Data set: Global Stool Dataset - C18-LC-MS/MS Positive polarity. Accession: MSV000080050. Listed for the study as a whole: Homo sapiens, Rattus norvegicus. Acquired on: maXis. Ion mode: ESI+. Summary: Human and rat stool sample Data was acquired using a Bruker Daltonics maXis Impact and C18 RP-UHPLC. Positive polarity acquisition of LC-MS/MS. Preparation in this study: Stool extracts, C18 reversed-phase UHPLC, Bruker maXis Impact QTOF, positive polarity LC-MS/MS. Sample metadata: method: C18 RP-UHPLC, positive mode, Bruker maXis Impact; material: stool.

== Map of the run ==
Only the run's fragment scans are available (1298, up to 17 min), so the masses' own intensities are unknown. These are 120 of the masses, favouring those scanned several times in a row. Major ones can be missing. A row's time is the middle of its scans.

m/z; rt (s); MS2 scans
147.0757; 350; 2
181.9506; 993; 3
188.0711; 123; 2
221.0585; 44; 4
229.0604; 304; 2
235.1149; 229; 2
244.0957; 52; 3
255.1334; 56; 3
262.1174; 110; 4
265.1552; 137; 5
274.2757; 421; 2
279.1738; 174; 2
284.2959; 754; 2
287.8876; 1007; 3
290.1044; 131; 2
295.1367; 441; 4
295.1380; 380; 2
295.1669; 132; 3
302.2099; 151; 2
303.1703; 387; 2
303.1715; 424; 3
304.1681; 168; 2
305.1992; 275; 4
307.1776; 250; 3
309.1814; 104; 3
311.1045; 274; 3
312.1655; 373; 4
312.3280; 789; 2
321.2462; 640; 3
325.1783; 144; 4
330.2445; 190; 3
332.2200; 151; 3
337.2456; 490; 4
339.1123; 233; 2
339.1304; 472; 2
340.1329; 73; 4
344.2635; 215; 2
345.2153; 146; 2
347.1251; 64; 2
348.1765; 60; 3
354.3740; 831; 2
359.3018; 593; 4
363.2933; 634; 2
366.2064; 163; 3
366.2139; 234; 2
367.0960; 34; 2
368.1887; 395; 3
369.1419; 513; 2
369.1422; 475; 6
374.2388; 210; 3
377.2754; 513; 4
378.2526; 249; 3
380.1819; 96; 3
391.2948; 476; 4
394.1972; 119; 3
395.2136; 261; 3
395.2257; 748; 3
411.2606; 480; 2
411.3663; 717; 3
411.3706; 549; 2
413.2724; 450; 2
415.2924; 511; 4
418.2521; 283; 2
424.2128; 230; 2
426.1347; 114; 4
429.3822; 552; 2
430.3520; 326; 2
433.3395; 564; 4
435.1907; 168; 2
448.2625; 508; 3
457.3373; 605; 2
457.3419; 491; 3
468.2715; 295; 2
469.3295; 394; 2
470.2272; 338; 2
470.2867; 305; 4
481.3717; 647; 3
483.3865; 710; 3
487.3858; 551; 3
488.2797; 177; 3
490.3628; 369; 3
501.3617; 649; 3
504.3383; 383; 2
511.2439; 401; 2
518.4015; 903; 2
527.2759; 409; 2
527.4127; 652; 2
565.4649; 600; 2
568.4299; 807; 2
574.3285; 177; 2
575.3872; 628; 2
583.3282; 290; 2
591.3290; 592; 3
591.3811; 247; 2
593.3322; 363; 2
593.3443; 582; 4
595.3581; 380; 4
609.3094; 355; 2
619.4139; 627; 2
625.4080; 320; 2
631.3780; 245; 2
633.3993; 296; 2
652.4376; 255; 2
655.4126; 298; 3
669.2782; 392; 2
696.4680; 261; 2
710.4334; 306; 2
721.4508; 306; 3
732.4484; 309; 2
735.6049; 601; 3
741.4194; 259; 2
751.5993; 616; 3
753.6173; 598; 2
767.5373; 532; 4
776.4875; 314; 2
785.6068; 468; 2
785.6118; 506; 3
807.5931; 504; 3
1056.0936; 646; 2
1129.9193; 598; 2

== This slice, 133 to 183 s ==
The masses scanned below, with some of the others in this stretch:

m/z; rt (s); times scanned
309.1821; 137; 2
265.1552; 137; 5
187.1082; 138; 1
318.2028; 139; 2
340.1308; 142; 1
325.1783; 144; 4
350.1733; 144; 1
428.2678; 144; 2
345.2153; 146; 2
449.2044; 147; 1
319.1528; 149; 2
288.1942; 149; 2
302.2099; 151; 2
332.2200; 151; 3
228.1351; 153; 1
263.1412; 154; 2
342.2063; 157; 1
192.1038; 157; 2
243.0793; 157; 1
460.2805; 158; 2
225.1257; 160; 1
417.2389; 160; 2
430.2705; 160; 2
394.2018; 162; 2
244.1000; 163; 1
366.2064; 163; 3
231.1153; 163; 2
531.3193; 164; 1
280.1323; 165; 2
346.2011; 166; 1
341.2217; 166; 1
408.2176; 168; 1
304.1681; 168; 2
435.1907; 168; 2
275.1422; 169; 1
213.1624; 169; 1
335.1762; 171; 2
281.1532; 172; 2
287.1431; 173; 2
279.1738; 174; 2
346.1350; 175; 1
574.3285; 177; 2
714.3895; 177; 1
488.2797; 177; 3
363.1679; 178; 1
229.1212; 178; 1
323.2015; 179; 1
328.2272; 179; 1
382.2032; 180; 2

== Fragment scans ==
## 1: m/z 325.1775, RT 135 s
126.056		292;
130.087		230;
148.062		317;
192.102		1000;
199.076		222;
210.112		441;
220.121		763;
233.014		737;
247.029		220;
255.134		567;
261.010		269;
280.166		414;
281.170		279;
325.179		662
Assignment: By mass alone: 130.087 C6H12NO2+, 126.056 C6H8NO2+.

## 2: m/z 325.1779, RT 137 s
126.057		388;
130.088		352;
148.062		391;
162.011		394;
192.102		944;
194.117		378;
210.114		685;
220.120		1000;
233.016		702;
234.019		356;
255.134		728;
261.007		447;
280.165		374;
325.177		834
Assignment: Best ion formula, uncertain: C16H25N2O5+. This scan alone may not settle the call.

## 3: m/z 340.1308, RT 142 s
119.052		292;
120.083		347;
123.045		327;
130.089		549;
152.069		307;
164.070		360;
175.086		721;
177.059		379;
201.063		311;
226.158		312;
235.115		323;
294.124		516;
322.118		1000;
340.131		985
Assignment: Mass differences fit H2O to 322.118, CH2O2 to 294.124. By mass alone: 123.045 C7H7O2+.

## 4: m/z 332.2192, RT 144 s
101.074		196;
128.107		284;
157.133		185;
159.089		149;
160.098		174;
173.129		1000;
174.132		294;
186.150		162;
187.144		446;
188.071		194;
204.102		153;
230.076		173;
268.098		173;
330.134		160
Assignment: Ion C15H30N3O5+, likely [M+H]+ of C15H29N3O5; structure open. This scan alone may not settle the call.
Assigned peaks:
  204.102 C12H14NO2+
  187.144 C9H19N2O2+
  173.129 C8H17N2O2+
  157.133 C8H17N2O+
  128.107 C7H14NO+

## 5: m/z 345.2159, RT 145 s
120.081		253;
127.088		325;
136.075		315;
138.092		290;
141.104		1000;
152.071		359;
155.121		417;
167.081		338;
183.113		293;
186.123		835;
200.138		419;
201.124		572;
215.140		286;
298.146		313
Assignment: Best ion formula, uncertain: C15H29N4O5+. This scan alone may not settle the call.

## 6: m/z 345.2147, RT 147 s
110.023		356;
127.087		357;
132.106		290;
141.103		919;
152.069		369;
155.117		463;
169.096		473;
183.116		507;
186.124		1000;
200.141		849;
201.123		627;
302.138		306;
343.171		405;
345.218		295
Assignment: Ion C15H29N4O5+, likely [M+H]+ of C15H28N4O5; structure open. This scan alone may not settle the call.
Chance of each structure for C15H28N4O5 [M+H]+:
  Asn-Val-Leu, CC(C)CC(NC(=O)C(NC(=O)C(N)CC(N)=O)C(C)C)C(=O)O: 15%
  Asn-Val-Ile, CCC(C)C(NC(=O)C(NC(=O)C(N)CC(N)=O)C(C)C)C(=O)O: 4%
  other: 81%
Assigned peaks:
  201.123 C9H17N2O3+
  186.124 C8H16N3O2+
  169.096 C8H13N2O2+
  155.117 C8H15N2O+
  152.069 C8H10NO2+
  141.103 C7H13N2O+
  127.087 C6H11N2O+
  110.023 C5H4NO2+

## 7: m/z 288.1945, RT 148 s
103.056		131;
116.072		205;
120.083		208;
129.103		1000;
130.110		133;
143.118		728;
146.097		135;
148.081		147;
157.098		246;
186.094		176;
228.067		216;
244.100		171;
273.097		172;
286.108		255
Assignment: By mass alone: 146.097 C10H12N+, 143.118 C7H15N2O+.

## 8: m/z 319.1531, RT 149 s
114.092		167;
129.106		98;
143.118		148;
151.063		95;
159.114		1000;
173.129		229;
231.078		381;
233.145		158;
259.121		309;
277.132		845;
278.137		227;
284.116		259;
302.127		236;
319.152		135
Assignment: Best ion formula, uncertain: C14H19N6O3+. This scan alone may not settle the call.

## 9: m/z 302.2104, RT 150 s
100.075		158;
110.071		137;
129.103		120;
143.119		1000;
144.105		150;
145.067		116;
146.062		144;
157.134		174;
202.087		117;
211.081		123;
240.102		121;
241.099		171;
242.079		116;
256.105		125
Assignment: By mass alone: 129.103 C6H13N2O+.

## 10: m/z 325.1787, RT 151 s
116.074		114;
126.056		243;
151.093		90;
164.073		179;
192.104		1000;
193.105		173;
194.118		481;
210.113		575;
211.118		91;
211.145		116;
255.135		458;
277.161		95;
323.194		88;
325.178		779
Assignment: Candidate ion formulas, none certain: C13H29N2O5S+ 0.13. By mass alone: 126.056 C6H8NO2+.

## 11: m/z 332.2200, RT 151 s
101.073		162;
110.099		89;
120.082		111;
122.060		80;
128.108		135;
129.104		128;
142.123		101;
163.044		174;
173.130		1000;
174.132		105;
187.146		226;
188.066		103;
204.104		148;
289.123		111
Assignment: Best ion formula, uncertain: C15H30N3O5+. This scan alone may not settle the call.

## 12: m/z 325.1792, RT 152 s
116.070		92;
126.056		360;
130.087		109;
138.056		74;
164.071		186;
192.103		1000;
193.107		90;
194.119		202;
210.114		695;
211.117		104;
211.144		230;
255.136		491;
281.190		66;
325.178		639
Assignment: By mass alone: 130.087 C6H12NO2+, 116.070 C5H10NO2+.

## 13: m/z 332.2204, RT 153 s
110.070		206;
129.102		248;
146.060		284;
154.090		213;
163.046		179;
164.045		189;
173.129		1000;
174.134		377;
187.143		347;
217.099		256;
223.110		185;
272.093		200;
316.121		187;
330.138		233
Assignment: Ion C15H30N3O5+, likely [M+H]+ of C15H29N3O5; structure open. This scan alone may not settle the call.
Chance of each structure for C15H29N3O5 [M+H]+:
  Thr-Val-Ile, CCC(C)C(NC(=O)C(NC(=O)C(N)C(C)O)C(C)C)C(=O)O: 13%
  Thr-Val-Leu, CC(C)CC(NC(=O)C(NC(=O)C(N)C(C)O)C(C)C)C(=O)O: 12%
  other: 75%
Assigned peaks:
  187.143 C9H19N2O2+
  173.129 C8H17N2O2+
  164.045 C7H6N3O2+
  146.060 C9H8NO+
  129.102 C6H13N2O+
  110.070 C5H8N3+

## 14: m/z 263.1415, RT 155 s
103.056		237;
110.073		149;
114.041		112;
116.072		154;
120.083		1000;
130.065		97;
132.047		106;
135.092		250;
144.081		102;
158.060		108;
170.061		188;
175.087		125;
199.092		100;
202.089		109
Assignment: By mass alone: 144.081 C10H10N+.

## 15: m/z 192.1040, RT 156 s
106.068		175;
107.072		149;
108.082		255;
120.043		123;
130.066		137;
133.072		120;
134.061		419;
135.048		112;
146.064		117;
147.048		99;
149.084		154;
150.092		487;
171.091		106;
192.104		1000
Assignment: Mass differences fit C2H2O to 150.092. By mass alone: 150.092 C9H12NO+.

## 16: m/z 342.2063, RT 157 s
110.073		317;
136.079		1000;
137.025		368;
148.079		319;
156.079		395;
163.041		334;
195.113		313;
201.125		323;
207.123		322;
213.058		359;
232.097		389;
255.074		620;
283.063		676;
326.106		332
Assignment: Best ion formula, uncertain: C21H28NO3+. Much of the strong signal is not assigned to this ion.

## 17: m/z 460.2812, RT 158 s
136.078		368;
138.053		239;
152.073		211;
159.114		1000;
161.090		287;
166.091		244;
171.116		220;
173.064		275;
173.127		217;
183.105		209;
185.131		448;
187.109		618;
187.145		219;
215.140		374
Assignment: By mass alone: 161.090 C6H13N2O3+.

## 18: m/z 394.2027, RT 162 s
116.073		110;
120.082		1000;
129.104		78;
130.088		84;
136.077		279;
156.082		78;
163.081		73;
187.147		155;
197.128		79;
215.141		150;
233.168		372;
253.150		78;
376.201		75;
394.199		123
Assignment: By mass alone: 136.077 C8H10NO+. Possible markers: 136.077 (tyrosine immonium).

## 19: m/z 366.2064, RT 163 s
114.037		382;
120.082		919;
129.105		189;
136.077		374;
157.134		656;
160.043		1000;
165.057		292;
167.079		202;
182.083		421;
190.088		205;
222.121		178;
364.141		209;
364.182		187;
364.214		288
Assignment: By mass alone: 157.134 C8H17N2O+.

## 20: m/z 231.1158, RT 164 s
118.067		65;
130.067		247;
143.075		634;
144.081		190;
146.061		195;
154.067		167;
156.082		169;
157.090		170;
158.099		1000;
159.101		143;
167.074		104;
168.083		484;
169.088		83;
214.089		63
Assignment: Candidate ion formulas, none certain: C10H19N2O2S+ 0.77. If right, neutral C10H18N2O2S, [M+H]+. Assuming C10H19N2O2S+: assigned product ions: 214.089 C10H16NO2S+, 168.083 C9H14NS+, 158.099 C8H16NS+, 154.067 C8H12NS+, 130.067 C6H12NS+.

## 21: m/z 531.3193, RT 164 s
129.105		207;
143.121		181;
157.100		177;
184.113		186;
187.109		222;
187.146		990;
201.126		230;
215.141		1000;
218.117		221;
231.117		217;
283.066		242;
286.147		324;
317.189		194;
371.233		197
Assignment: Not annotated.

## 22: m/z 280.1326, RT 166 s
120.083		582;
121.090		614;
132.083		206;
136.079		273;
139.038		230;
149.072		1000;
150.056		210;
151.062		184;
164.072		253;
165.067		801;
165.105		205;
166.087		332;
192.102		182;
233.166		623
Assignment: No confident match or formula.

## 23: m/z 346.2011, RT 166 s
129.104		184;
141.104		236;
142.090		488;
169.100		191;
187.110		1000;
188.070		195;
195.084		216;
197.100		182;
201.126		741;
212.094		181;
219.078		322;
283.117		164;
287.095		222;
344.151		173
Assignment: Best ion formula, uncertain: C20H28NO4+. Much of the strong signal is not assigned to this ion.

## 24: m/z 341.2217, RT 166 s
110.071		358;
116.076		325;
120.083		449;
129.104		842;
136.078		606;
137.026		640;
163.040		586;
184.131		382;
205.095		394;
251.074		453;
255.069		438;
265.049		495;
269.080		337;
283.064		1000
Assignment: Best ion formula, uncertain: C21H29N2O2+. Much of the strong signal is not assigned to this ion.

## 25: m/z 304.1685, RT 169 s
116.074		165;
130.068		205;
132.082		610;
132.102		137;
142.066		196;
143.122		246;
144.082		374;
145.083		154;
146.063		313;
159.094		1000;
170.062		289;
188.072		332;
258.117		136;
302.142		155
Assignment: By mass alone: 142.066 C10H8N+.

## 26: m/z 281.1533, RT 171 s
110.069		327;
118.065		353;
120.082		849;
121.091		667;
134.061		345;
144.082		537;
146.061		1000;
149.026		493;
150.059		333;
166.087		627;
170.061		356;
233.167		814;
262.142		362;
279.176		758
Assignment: By mass alone: 118.065 C8H8N+.

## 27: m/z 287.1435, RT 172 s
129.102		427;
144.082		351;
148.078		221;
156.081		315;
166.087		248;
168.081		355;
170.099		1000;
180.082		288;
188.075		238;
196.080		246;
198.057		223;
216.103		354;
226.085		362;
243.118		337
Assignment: Mass differences fit C3H9NO2 to 196.080.

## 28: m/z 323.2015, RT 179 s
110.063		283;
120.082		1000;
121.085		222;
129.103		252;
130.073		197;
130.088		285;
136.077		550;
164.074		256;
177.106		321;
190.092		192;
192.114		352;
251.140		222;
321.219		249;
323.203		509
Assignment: Not annotated.

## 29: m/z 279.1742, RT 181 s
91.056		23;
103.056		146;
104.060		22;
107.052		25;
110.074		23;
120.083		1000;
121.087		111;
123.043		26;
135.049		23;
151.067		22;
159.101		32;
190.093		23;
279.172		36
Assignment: Candidate ion formulas, none certain: C12H27N2O3S+ 0.49.

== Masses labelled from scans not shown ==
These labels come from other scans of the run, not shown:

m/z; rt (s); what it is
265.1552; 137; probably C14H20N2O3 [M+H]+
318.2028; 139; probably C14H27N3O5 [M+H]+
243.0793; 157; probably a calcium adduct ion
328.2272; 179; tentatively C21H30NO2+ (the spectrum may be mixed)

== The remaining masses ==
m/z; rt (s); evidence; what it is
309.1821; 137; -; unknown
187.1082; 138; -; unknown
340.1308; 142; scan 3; unknown
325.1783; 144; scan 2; tentatively C16H25N2O5+
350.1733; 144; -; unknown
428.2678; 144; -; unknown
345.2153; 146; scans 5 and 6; probably C15H28N4O5 [M+H]+
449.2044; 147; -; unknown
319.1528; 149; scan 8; tentatively C14H19N6O3+
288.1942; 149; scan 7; unknown
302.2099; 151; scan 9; unknown
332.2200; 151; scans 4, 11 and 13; probably C15H29N3O5 [M+H]+
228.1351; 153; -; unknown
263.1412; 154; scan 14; unknown
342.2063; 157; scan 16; tentatively C21H28NO3+ (the spectrum may be mixed)
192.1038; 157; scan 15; unknown
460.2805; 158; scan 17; unknown
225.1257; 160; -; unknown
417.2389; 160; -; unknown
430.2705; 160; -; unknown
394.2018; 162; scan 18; unknown
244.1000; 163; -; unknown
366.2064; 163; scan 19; unknown
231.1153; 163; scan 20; unknown
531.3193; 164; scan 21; unknown
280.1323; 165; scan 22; unknown
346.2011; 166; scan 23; tentatively C20H28NO4+ (the spectrum may be mixed)
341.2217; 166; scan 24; tentatively C21H29N2O2+ (the spectrum may be mixed)
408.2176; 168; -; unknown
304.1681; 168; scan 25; unknown
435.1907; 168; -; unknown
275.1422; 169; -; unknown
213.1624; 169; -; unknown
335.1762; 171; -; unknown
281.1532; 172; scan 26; unknown
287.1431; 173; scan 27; unknown
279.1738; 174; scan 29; unknown
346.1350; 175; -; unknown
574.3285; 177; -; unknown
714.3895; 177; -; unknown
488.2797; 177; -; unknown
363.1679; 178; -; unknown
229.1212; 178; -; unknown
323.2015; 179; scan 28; unknown
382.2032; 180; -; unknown